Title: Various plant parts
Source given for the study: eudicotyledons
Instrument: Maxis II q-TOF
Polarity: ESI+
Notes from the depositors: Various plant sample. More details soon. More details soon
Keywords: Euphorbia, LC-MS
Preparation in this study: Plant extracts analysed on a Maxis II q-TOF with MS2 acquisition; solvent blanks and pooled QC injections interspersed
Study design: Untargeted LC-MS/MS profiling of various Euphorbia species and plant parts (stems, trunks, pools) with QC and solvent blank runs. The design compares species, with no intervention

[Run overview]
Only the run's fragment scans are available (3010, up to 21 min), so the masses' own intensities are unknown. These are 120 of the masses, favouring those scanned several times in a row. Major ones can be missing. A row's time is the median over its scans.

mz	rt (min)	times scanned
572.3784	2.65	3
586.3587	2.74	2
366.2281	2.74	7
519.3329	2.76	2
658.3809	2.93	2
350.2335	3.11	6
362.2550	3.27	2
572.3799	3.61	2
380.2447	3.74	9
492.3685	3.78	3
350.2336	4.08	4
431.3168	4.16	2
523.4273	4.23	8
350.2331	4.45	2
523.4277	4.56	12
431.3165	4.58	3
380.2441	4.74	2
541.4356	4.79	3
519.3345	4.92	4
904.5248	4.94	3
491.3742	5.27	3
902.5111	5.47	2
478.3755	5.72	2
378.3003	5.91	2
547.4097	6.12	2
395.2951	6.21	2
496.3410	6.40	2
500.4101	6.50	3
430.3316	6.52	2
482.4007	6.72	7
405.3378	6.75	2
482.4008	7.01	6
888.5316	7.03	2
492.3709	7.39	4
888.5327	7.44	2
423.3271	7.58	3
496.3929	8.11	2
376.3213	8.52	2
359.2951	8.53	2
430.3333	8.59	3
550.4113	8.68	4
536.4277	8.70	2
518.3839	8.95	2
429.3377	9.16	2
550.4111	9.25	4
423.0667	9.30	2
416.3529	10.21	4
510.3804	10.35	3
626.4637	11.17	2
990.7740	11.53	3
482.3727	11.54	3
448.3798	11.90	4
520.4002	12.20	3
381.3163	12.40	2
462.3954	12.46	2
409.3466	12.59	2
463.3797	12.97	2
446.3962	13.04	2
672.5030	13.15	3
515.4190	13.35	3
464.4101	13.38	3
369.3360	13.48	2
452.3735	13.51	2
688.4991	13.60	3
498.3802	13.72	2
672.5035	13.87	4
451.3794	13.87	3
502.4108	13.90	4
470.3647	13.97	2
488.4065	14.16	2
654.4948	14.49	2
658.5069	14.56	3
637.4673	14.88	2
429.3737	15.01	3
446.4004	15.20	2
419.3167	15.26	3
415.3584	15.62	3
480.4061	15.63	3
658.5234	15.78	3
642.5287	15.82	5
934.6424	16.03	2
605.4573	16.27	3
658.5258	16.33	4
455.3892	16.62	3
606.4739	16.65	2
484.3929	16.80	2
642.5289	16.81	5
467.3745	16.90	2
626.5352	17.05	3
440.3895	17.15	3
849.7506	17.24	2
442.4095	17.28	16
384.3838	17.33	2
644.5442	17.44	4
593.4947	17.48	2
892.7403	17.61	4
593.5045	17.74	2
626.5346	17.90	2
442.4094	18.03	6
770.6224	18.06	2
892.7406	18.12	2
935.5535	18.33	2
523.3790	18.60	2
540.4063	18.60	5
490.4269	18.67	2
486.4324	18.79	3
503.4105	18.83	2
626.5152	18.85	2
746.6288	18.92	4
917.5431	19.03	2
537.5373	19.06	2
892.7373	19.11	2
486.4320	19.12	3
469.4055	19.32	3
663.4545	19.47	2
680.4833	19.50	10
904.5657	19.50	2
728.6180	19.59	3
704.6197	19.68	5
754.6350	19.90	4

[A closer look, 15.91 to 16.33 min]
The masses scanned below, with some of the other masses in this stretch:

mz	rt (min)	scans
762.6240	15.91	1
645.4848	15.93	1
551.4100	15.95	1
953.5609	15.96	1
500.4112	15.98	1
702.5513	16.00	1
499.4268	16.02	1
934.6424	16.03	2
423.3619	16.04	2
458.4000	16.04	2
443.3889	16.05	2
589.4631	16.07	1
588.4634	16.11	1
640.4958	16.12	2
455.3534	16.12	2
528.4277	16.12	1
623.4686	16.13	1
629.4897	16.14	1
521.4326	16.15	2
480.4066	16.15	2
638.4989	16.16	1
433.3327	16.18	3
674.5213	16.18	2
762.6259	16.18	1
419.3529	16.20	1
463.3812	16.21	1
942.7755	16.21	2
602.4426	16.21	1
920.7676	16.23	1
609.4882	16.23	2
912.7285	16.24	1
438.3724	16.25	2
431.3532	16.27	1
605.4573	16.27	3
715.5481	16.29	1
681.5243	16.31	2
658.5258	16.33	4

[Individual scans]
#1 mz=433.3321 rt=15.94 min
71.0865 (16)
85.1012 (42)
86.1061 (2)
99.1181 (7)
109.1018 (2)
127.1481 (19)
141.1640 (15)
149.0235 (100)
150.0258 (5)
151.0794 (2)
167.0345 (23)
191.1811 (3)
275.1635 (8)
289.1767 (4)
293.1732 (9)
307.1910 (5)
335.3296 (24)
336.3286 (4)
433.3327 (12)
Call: Likely formula C27H44O4 ([M+H]+, ion C27H45O4+). Estimated probability 0.96. Class: Benzene and substituted derivatives.
Fragment ions: 71.0865 = C5H11+ | 85.1012 = C6H13+ | 127.1481 = C9H19+ | 141.1640 = C10H21+ | 149.0235 = C8H5O3+ | 167.0345 = C8H7O4+ | 275.1635 = C17H23O3+ | 293.1732 = C17H25O4+ | 307.1910 = C18H27O4+ | 335.3296 = C23H43O+ loss of C4H2O3 | 433.3327 = C27H45O4+ (precursor)

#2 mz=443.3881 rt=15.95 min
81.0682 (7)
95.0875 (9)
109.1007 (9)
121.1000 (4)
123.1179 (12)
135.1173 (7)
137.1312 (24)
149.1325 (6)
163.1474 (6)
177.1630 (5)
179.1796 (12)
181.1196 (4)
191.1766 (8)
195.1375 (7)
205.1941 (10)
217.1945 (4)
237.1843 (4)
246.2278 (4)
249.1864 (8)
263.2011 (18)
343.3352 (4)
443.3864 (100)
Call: Composition C30H51O2+; not identified further.

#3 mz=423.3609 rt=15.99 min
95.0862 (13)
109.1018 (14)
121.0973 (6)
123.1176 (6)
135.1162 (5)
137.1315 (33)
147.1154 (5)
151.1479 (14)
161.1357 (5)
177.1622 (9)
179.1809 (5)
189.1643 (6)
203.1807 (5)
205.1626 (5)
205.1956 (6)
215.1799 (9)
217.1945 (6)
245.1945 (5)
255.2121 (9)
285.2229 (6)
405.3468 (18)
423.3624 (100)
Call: Ion formula probably C30H47O+. Estimated probability 0.54.
Fragment ions: 95.0862 = C7H11+ | 109.1018 = C8H13+ | 137.1315 = C10H17+ | 151.1479 = C11H19+ | 189.1643 = C14H21+ | 205.1956 = C15H25+ | 215.1799 = C16H23+ | 217.1945 = C16H25+ | 255.2121 = C19H27+ | 423.3624 = C30H47O+ (precursor)

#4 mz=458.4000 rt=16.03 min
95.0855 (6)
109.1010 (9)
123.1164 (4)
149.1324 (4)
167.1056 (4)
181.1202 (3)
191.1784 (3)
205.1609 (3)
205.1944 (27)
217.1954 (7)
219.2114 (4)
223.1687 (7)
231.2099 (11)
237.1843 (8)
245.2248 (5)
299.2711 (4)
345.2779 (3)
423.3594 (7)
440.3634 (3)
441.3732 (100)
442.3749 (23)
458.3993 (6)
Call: Composition C30H52NO2+; not identified further. Estimated probability 0.99.
Fragment ions: 95.0855 = C7H11+ | 109.1010 = C8H13+ | 205.1944 = C15H25+ | 217.1954 = C16H25+ | 223.1687 = C14H23O2+ | 231.2099 = C17H27+ | 237.1843 = C15H25O2+ | 441.3732 = C30H49O2+ loss of NH3 | 458.3993 = C30H52NO2+ (precursor)

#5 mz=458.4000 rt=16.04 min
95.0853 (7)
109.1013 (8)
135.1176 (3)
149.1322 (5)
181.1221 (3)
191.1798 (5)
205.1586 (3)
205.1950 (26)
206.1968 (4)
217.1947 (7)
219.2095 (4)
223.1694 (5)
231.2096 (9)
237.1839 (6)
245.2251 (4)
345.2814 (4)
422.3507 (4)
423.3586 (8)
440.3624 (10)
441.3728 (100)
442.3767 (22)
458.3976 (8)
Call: Composition C30H52NO2+; not identified further. Estimated probability 0.99.
Fragment ions: 95.0853 = C7H11+ | 109.1013 = C8H13+ | 191.1798 = C14H23+ | 205.1950 = C15H25+ | 217.1947 = C16H25+ | 223.1694 = C14H23O2+ | 231.2096 = C17H27+ | 237.1839 = C15H25O2+ | 441.3728 = C30H49O2+ loss of NH3 | 458.3976 = C30H52NO2+ (precursor)

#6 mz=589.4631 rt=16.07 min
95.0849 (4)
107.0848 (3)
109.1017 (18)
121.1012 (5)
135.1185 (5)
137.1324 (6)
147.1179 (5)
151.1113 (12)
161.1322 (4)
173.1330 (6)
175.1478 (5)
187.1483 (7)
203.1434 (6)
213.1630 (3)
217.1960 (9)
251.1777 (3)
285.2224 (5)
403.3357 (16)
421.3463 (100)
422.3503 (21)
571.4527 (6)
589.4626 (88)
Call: Composition C36H62NO5+; not identified further. The selected precursor is its M+1 isotope peak.

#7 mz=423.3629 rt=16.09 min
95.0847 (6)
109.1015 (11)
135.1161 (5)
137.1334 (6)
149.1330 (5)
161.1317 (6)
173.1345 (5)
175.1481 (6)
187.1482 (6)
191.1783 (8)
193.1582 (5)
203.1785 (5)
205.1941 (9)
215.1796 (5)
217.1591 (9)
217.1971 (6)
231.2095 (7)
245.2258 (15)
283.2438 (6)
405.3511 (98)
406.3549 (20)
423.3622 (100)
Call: Composition C30H47O+; not identified further. Estimated probability 1.00.
Fragment ions: 95.0847 = C7H11+ | 109.1015 = C8H13+ | 137.1334 = C10H17+ | 187.1482 = C14H19+ | 193.1582 = C13H21O+ | 203.1785 = C15H23+ | 205.1941 = C15H25+ | 215.1796 = C16H23+ | 217.1591 = C15H21O+ | 231.2095 = C17H27+ | 245.2258 = C18H29+ | 405.3511 = C30H45+ loss of H2O | 423.3622 = C30H47O+ (precursor)

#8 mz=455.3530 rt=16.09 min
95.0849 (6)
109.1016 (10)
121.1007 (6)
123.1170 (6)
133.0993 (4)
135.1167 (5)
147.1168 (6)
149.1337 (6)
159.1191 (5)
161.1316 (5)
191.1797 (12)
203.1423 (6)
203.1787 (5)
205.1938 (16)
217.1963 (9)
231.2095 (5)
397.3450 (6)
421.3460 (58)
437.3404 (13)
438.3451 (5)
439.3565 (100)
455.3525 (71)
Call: Composition C30H47O3+; not identified further.

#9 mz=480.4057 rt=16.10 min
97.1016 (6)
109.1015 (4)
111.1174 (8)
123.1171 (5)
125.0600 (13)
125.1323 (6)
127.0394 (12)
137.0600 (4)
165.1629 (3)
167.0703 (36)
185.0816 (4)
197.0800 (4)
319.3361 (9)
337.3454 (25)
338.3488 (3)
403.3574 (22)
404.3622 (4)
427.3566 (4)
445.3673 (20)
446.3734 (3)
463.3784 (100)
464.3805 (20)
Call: Composition C29H54NO4+; not identified further. Estimated probability 0.99.
Fragment ions: 97.1016 = C7H13+ | 111.1174 = C8H15+ | 125.0600 = C7H9O2+ | 125.1323 = C9H17+ | 127.0394 = C6H7O3+ | 167.0703 = C9H11O3+ | 197.0800 = C10H13O4+ | 319.3361 = C23H43+ | 337.3454 = C23H45O+ | 403.3574 = C27H47O2+ loss of C2H7NO2 | 427.3566 = C29H47O2+ loss of 2 H2O + NH3 | 445.3673 = C29H49O3+ loss of H2O + NH3 | 463.3784 = C29H51O4+ loss of NH3

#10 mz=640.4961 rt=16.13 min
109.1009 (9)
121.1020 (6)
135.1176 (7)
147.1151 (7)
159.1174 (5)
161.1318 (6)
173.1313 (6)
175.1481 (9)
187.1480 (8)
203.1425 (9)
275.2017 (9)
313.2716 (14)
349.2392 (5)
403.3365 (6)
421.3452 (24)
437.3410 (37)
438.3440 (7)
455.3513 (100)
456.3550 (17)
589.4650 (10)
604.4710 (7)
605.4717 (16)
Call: Likely formula C40H62O5 ([M+NH4]+, ion C40H66NO5+). Estimated probability 0.97.
Fragment ions: 109.1009 = C8H13+ | 159.1174 = C12H15+ | 187.1480 = C14H19+ | 203.1425 = C14H19O+ | 275.2017 = C18H27O2+ | 403.3365 = C30H43+ | 421.3452 = C30H45O+ | 437.3410 = C30H45O2+ | 455.3513 = C30H47O3+ | 604.4710 = C40H62NO3+ loss of 2 H2O

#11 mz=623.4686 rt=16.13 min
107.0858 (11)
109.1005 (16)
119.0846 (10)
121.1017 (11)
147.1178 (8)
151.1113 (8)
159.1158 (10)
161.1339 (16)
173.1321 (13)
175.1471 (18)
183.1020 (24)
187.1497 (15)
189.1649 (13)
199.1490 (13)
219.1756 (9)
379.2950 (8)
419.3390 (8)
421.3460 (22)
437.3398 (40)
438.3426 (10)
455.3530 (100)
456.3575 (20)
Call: Appears at about the same time as scan 10, and the two masses fit one molecule, C40H62O5, as [M+NH4]+ there and [M+H]+ here. So this ion is probably C40H63O5+.
Fragment ions: 107.0858 = C8H11+ | 109.1005 = C8H13+ | 119.0846 = C9H11+ | 151.1113 = C10H15O+ | 159.1158 = C12H15+ | 173.1321 = C13H17+ | 183.1020 = C10H15O3+ | 199.1490 = C15H19+ | 421.3460 = C30H45O+ | 437.3398 = C30H45O2+ | 455.3530 = C30H47O3+

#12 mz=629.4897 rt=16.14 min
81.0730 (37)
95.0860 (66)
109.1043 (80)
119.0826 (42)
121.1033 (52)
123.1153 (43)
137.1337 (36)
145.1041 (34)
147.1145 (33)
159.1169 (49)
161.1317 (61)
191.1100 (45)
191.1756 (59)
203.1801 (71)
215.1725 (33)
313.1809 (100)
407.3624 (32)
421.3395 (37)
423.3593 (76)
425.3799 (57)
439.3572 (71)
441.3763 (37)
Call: Ion formula probably C38H65N2O5+. Estimated probability 0.75.
Fragment ions: 95.0860 = C7H11+ | 159.1169 = C12H15+ | 191.1756 = C9H23N2O2+ | 203.1801 = C15H23+ | 313.1809 = C20H25O3+ | 407.3624 = C25H47N2O2+ | 423.3593 = C25H47N2O3+ | 425.3799 = C30H49O+ | 439.3572 = C30H47O2+

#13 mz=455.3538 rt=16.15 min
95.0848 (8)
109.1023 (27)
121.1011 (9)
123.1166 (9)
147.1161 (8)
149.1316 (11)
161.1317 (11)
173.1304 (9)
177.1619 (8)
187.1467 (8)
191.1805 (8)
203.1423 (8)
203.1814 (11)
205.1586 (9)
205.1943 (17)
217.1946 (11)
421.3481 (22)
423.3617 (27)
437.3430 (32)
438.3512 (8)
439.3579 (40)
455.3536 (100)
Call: Composition C30H47O3+; not identified further.

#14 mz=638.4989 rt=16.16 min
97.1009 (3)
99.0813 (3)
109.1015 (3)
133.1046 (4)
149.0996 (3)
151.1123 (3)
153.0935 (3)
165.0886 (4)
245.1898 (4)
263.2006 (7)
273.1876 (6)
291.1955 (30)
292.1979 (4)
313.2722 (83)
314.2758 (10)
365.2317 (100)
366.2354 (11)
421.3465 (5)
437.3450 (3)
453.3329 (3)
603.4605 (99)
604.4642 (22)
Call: Ion formula probably C37H68NO7+.
Fragment ions: 245.1898 = C17H25O+ | 263.2006 = C17H27O2+ | 291.1955 = C18H27O3+ | 313.2722 = C19H37O3+ | 365.2317 = C21H33O5+ | 603.4605 = C37H63O6+ loss of H2O + NH3

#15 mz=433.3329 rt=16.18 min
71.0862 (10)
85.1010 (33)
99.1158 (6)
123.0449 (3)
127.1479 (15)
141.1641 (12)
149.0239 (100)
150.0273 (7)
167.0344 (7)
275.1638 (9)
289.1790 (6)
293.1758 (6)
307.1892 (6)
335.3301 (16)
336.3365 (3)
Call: Composition C27H45O4+; not identified further. Estimated probability 1.00. Class: Benzene and substituted derivatives.
Fragment ions: 71.0862 = C5H11+ | 85.1010 = C6H13+ | 127.1479 = C9H19+ | 141.1641 = C10H21+ | 149.0239 = C8H5O3+ | 167.0344 = C8H7O4+ | 275.1638 = C17H23O3+ | 289.1790 = C18H25O3+ | 293.1758 = C17H25O4+ | 307.1892 = C18H27O4+ | 335.3301 = C23H43O+ loss of C4H2O3

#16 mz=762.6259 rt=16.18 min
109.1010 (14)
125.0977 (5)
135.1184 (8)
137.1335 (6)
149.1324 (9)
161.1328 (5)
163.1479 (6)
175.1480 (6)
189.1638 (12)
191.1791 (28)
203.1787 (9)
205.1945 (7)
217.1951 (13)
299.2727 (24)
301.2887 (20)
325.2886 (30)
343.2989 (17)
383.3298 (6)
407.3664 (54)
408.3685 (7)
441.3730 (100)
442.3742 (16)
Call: Ion formula probably C46H84NO7+. Estimated probability 0.76.
Fragment ions: 109.1010 = C8H13+ | 189.1638 = C14H21+ | 191.1791 = C14H23+ | 203.1787 = C15H23+ | 205.1945 = C15H25+ | 217.1951 = C16H25+ | 299.2727 = C22H35+ | 301.2887 = C22H37+ | 325.2886 = C24H37+ | 343.2989 = C24H39O+ | 383.3298 = C27H43O+ | 407.3664 = C30H47+ | 441.3730 = C30H49O2+

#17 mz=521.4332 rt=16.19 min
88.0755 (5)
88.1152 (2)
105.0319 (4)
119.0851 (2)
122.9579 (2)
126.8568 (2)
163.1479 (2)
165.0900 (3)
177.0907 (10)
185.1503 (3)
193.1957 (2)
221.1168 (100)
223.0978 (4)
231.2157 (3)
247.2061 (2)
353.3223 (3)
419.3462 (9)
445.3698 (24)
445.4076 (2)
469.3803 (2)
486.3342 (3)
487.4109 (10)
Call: Ion formula probably C31H57N2O4+. This scan alone may not settle the call. Estimated probability 0.68.
Fragment ions: 88.0755 = C4H10NO+ | 177.0907 = C11H13O2+ | 221.1168 = C13H17O3+ | 445.3698 = C29H49O3+ loss of C2H8N2O

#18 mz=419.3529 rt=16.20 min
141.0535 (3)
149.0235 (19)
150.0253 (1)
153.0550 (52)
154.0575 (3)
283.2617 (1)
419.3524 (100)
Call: Likely formula C27H46O3 ([M+H]+, ion C27H47O3+). Estimated probability 0.88.
Fragment ions: 153.0550 = C8H9O3+ | 419.3524 = C27H47O3+ (precursor)
Chance of each structure for C27H46O3 [M+H]+: 0.08 CCCCCCCCCCCCCCCCCCCCC1=CC(=O)C=C(OC)C1=O (in silico) | 0.04 COc1c(O)cc(O)cc1CCC(C)CCCC(C)CCCC(C)CCC=C(C)C | 0.88 not listed

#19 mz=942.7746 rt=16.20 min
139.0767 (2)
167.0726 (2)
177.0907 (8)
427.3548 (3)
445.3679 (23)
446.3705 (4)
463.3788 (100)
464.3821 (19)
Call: Likely formula C29H50O4 ([2M+NH4]+, ion C58H104NO8+). This ion alone may not settle the call. Estimated probability 0.80.
Fragment ions: 177.0907 = C11H13O2+ | 445.3679 = C29H49O3+ | 463.3788 = C29H51O4+

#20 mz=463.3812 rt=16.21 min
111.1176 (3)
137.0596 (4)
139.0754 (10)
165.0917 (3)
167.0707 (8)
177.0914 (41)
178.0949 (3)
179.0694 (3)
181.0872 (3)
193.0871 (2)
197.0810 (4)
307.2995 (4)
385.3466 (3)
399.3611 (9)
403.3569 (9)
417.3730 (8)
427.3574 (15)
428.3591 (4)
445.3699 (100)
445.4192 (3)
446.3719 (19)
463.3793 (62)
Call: Likely formula C29H50O4 ([M+H]+, ion C29H51O4+). Estimated probability 0.85.
Fragment ions: 139.0754 = C8H11O2+ | 167.0707 = C9H11O3+ | 177.0914 = C11H13O2+ | 399.3611 = C28H47O+ loss of CH2O2 + H2O | 403.3569 = C27H47O2+ loss of C2H4O2 | 417.3730 = C28H49O2+ loss of CH2O2 | 427.3574 = C29H47O2+ loss of 2 H2O | 445.3699 = C29H49O3+ loss of H2O | 463.3793 = C29H51O4+ (precursor)
Chance of each structure for C29H50O4 [M+H]+: 0.12 CC1=C(C)C(=O)C2(CCC(C)(O)CCCC(C)CCCC(C)CCCC(C)C)OC2(C)C1=O | 0.11 Alpha-Tocospiro A, CC(=O)C1(O)C(C)=C(C)C(=O)C12CCC(C)(CCCC(C)CCCC(C)CCCC(C)C)O2 | 0.11 CC1=C(CCC(C)(O)CCCC(C)CCCC(C)CCCC(C)C)C(=O)C2(C)OC2(C)C1=O | 0.05 CC(=O)C12OC(C)(CCCC(C)CCCC(C)CCCC(C)C)CCC1(O)C(=O)C(C)=C2C | 0.03 CC1=C2CCC(C)(CCCC(C)CCCC(C)CCCC(C)C)OC23OC3(C)C(C)(O)C1=O | 0.58 not listed

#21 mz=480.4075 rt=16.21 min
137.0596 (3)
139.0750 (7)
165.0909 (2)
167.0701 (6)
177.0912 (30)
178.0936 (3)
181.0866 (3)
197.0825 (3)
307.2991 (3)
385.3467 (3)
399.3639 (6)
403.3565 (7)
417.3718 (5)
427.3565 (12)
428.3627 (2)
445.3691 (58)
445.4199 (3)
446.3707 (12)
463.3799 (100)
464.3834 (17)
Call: Appears at about the same time as scan 19, and together they fit one molecule, C29H50O4, as [2M+NH4]+ there and [M+NH4]+ here. So this ion is probably C29H54NO4+.
Fragment ions: 139.0750 = C8H11O2+ | 167.0701 = C9H11O3+ | 177.0912 = C11H13O2+ | 399.3639 = C28H47O+ | 403.3565 = C27H47O2+ loss of C2H7NO2 | 417.3718 = C28H49O2+ loss of CH5NO2 | 427.3565 = C29H47O2+ loss of 2 H2O + NH3 | 445.3691 = C29H49O3+ loss of H2O + NH3 | 463.3799 = C29H51O4+ loss of NH3
Chance of each structure for C29H50O4 [M+NH4]+: 0.16 CC1=C(CCC(C)(O)CCCC(C)CCCC(C)CCCC(C)C)C(=O)C2(C)OC2(C)C1=O | 0.15 Alpha-Tocospiro A, CC(=O)C1(O)C(C)=C(C)C(=O)C12CCC(C)(CCCC(C)CCCC(C)CCCC(C)C)O2 | 0.10 CC1=C(C)C(=O)C2(CCC(C)(O)CCCC(C)CCCC(C)CCCC(C)C)OC2(C)C1=O | 0.07 CC1=C2CCC(C)(CCCC(C)CCCC(C)CCCC(C)C)OC23OC3(C)C(C)(O)C1=O | 0.05 CC(=O)C12OC(C)(CCCC(C)CCCC(C)CCCC(C)C)CCC1(O)C(=O)C(C)=C2C | 0.47 not listed

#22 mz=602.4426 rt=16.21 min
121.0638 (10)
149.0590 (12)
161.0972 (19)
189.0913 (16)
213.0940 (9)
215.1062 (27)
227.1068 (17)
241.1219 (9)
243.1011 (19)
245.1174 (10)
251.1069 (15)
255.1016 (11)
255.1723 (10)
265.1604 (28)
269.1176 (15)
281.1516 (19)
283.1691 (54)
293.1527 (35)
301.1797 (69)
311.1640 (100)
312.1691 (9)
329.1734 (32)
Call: Ion formula probably C36H60NO6+. Estimated probability 0.81.
Fragment ions: 121.0638 = C8H9O+ | 149.0590 = C9H9O2+ | 189.0913 = C12H13O2+ | 215.1062 = C14H15O2+ | 227.1068 = C15H15O2+ | 241.1219 = C16H17O2+ | 243.1011 = C15H15O3+ | 245.1174 = C15H17O3+ | 251.1069 = C17H15O2+ | 255.1016 = C16H15O3+ | 269.1176 = C17H17O3+ | 283.1691 = C19H23O2+ | 293.1527 = C20H21O2+ | 301.1797 = C19H25O3+ | 311.1640 = C20H23O3+ | 329.1734 = C20H25O4+

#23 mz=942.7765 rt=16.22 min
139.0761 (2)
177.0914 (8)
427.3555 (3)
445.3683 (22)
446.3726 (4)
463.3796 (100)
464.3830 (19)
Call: Likely formula C29H50O4 ([2M+NH4]+, ion C58H104NO8+). This ion alone may not settle the call. Estimated probability 0.81.
Fragment ions: 177.0914 = C11H13O2+ | 445.3683 = C29H49O3+ | 463.3796 = C29H51O4+

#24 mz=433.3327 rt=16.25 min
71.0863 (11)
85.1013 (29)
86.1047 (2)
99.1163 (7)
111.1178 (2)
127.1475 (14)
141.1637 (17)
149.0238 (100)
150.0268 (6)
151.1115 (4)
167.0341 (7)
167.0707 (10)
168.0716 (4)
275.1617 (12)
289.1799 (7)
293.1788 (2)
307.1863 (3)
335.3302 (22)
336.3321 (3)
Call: Composition C27H45O4+; not identified further. Estimated probability 0.98. Class: Benzene and substituted derivatives. This scan alone may not settle the call.
Fragment ions: 71.0863 = C5H11+ | 85.1013 = C6H13+ | 99.1163 = C7H15+ | 127.1475 = C9H19+ | 141.1637 = C10H21+ | 149.0238 = C8H5O3+ | 167.0341 = C8H7O4+ | 167.0707 = C9H11O3+ | 289.1799 = C18H25O3+ | 335.3302 = C23H43O+ loss of C4H2O3

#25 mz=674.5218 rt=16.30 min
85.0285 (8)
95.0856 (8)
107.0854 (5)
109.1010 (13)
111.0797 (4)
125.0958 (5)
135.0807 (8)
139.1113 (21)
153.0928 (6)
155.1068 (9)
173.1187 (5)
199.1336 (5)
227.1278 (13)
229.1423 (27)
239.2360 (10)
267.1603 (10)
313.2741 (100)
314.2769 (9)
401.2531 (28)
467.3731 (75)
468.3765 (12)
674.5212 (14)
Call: Likely formula C37H68O9 ([M+NH4]+, ion C37H72NO9+). Estimated probability 0.97.
Fragment ions: 85.0285 = C4H5O2+ | 95.0856 = C7H11+ | 107.0854 = C8H11+ | 109.1010 = C8H13+ | 111.0797 = C7H11O+ | 125.0958 = C8H13O+ | 135.0807 = C9H11O+ | 139.1113 = C9H15O+ | 155.1068 = C9H15O2+ | 199.1336 = C11H19O3+ | 227.1278 = C12H19O4+ | 229.1423 = C12H21O4+ | 239.2360 = C16H31O+ | 267.1603 = C15H23O4+ | 313.2741 = C19H37O3+ | 401.2531 = C21H37O7+ | 467.3731 = C28H51O5+ | 674.5212 = C37H72NO9+ (precursor)

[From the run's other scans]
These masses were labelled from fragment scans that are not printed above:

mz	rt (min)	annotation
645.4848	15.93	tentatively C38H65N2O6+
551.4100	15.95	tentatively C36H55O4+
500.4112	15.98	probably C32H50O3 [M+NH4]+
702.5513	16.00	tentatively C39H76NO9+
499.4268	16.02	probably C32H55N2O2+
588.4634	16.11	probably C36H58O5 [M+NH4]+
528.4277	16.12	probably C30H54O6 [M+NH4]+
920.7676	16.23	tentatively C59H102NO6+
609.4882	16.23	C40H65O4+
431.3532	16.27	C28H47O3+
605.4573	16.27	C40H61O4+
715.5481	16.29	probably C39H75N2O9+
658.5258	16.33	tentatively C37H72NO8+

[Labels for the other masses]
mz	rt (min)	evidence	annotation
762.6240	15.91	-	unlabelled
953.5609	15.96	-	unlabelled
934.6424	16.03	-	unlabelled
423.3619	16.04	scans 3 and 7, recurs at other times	tentatively C30H47O+ (perhaps background, or a peak's tail)
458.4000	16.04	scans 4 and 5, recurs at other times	C30H52NO2+ (perhaps background, or a peak's tail)
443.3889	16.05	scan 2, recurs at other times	probably C30H51O2+ (perhaps background, or a peak's tail)
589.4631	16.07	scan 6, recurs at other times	perhaps an isotope peak of C36H62NO5+ (perhaps background, or a peak's tail)
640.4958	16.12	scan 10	probably C40H62O5 [M+NH4]+
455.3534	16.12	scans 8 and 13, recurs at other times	probably C30H47O3+ (perhaps background, or a peak's tail)
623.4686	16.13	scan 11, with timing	probably [M+H]+ of the molecule that gives 640.4958 (C40H62O5)
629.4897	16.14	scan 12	tentatively C38H65N2O5+
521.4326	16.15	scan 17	tentatively C31H57N2O4+
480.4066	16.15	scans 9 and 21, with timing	probably [M+NH4]+ of the molecule that gives 463.3812 (C29H50O4)
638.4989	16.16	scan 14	tentatively C37H68NO7+
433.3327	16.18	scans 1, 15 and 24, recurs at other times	probably C27H44O4 [M+H]+ (perhaps background, or a peak's tail)
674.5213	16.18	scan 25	probably C37H68O9 [M+NH4]+
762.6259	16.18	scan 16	tentatively C46H84NO7+
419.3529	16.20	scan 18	probably C27H46O3 [M+H]+
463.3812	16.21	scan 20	probably C29H50O4 [M+H]+
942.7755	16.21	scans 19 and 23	probably C29H50O4 [2M+NH4]+
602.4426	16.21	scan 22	tentatively C36H60NO6+
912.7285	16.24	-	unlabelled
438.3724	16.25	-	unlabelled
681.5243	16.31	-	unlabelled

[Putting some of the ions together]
- At 16.12 min, 2 masses probably come from one molecule, C40H62O5: 640.4958 [M+NH4]+ and 623.4686 [M+H]+.
- At 16.21 min, 2 masses probably come from one molecule, C29H50O4: 463.3812 [M+H]+ and 480.4066 [M+NH4]+.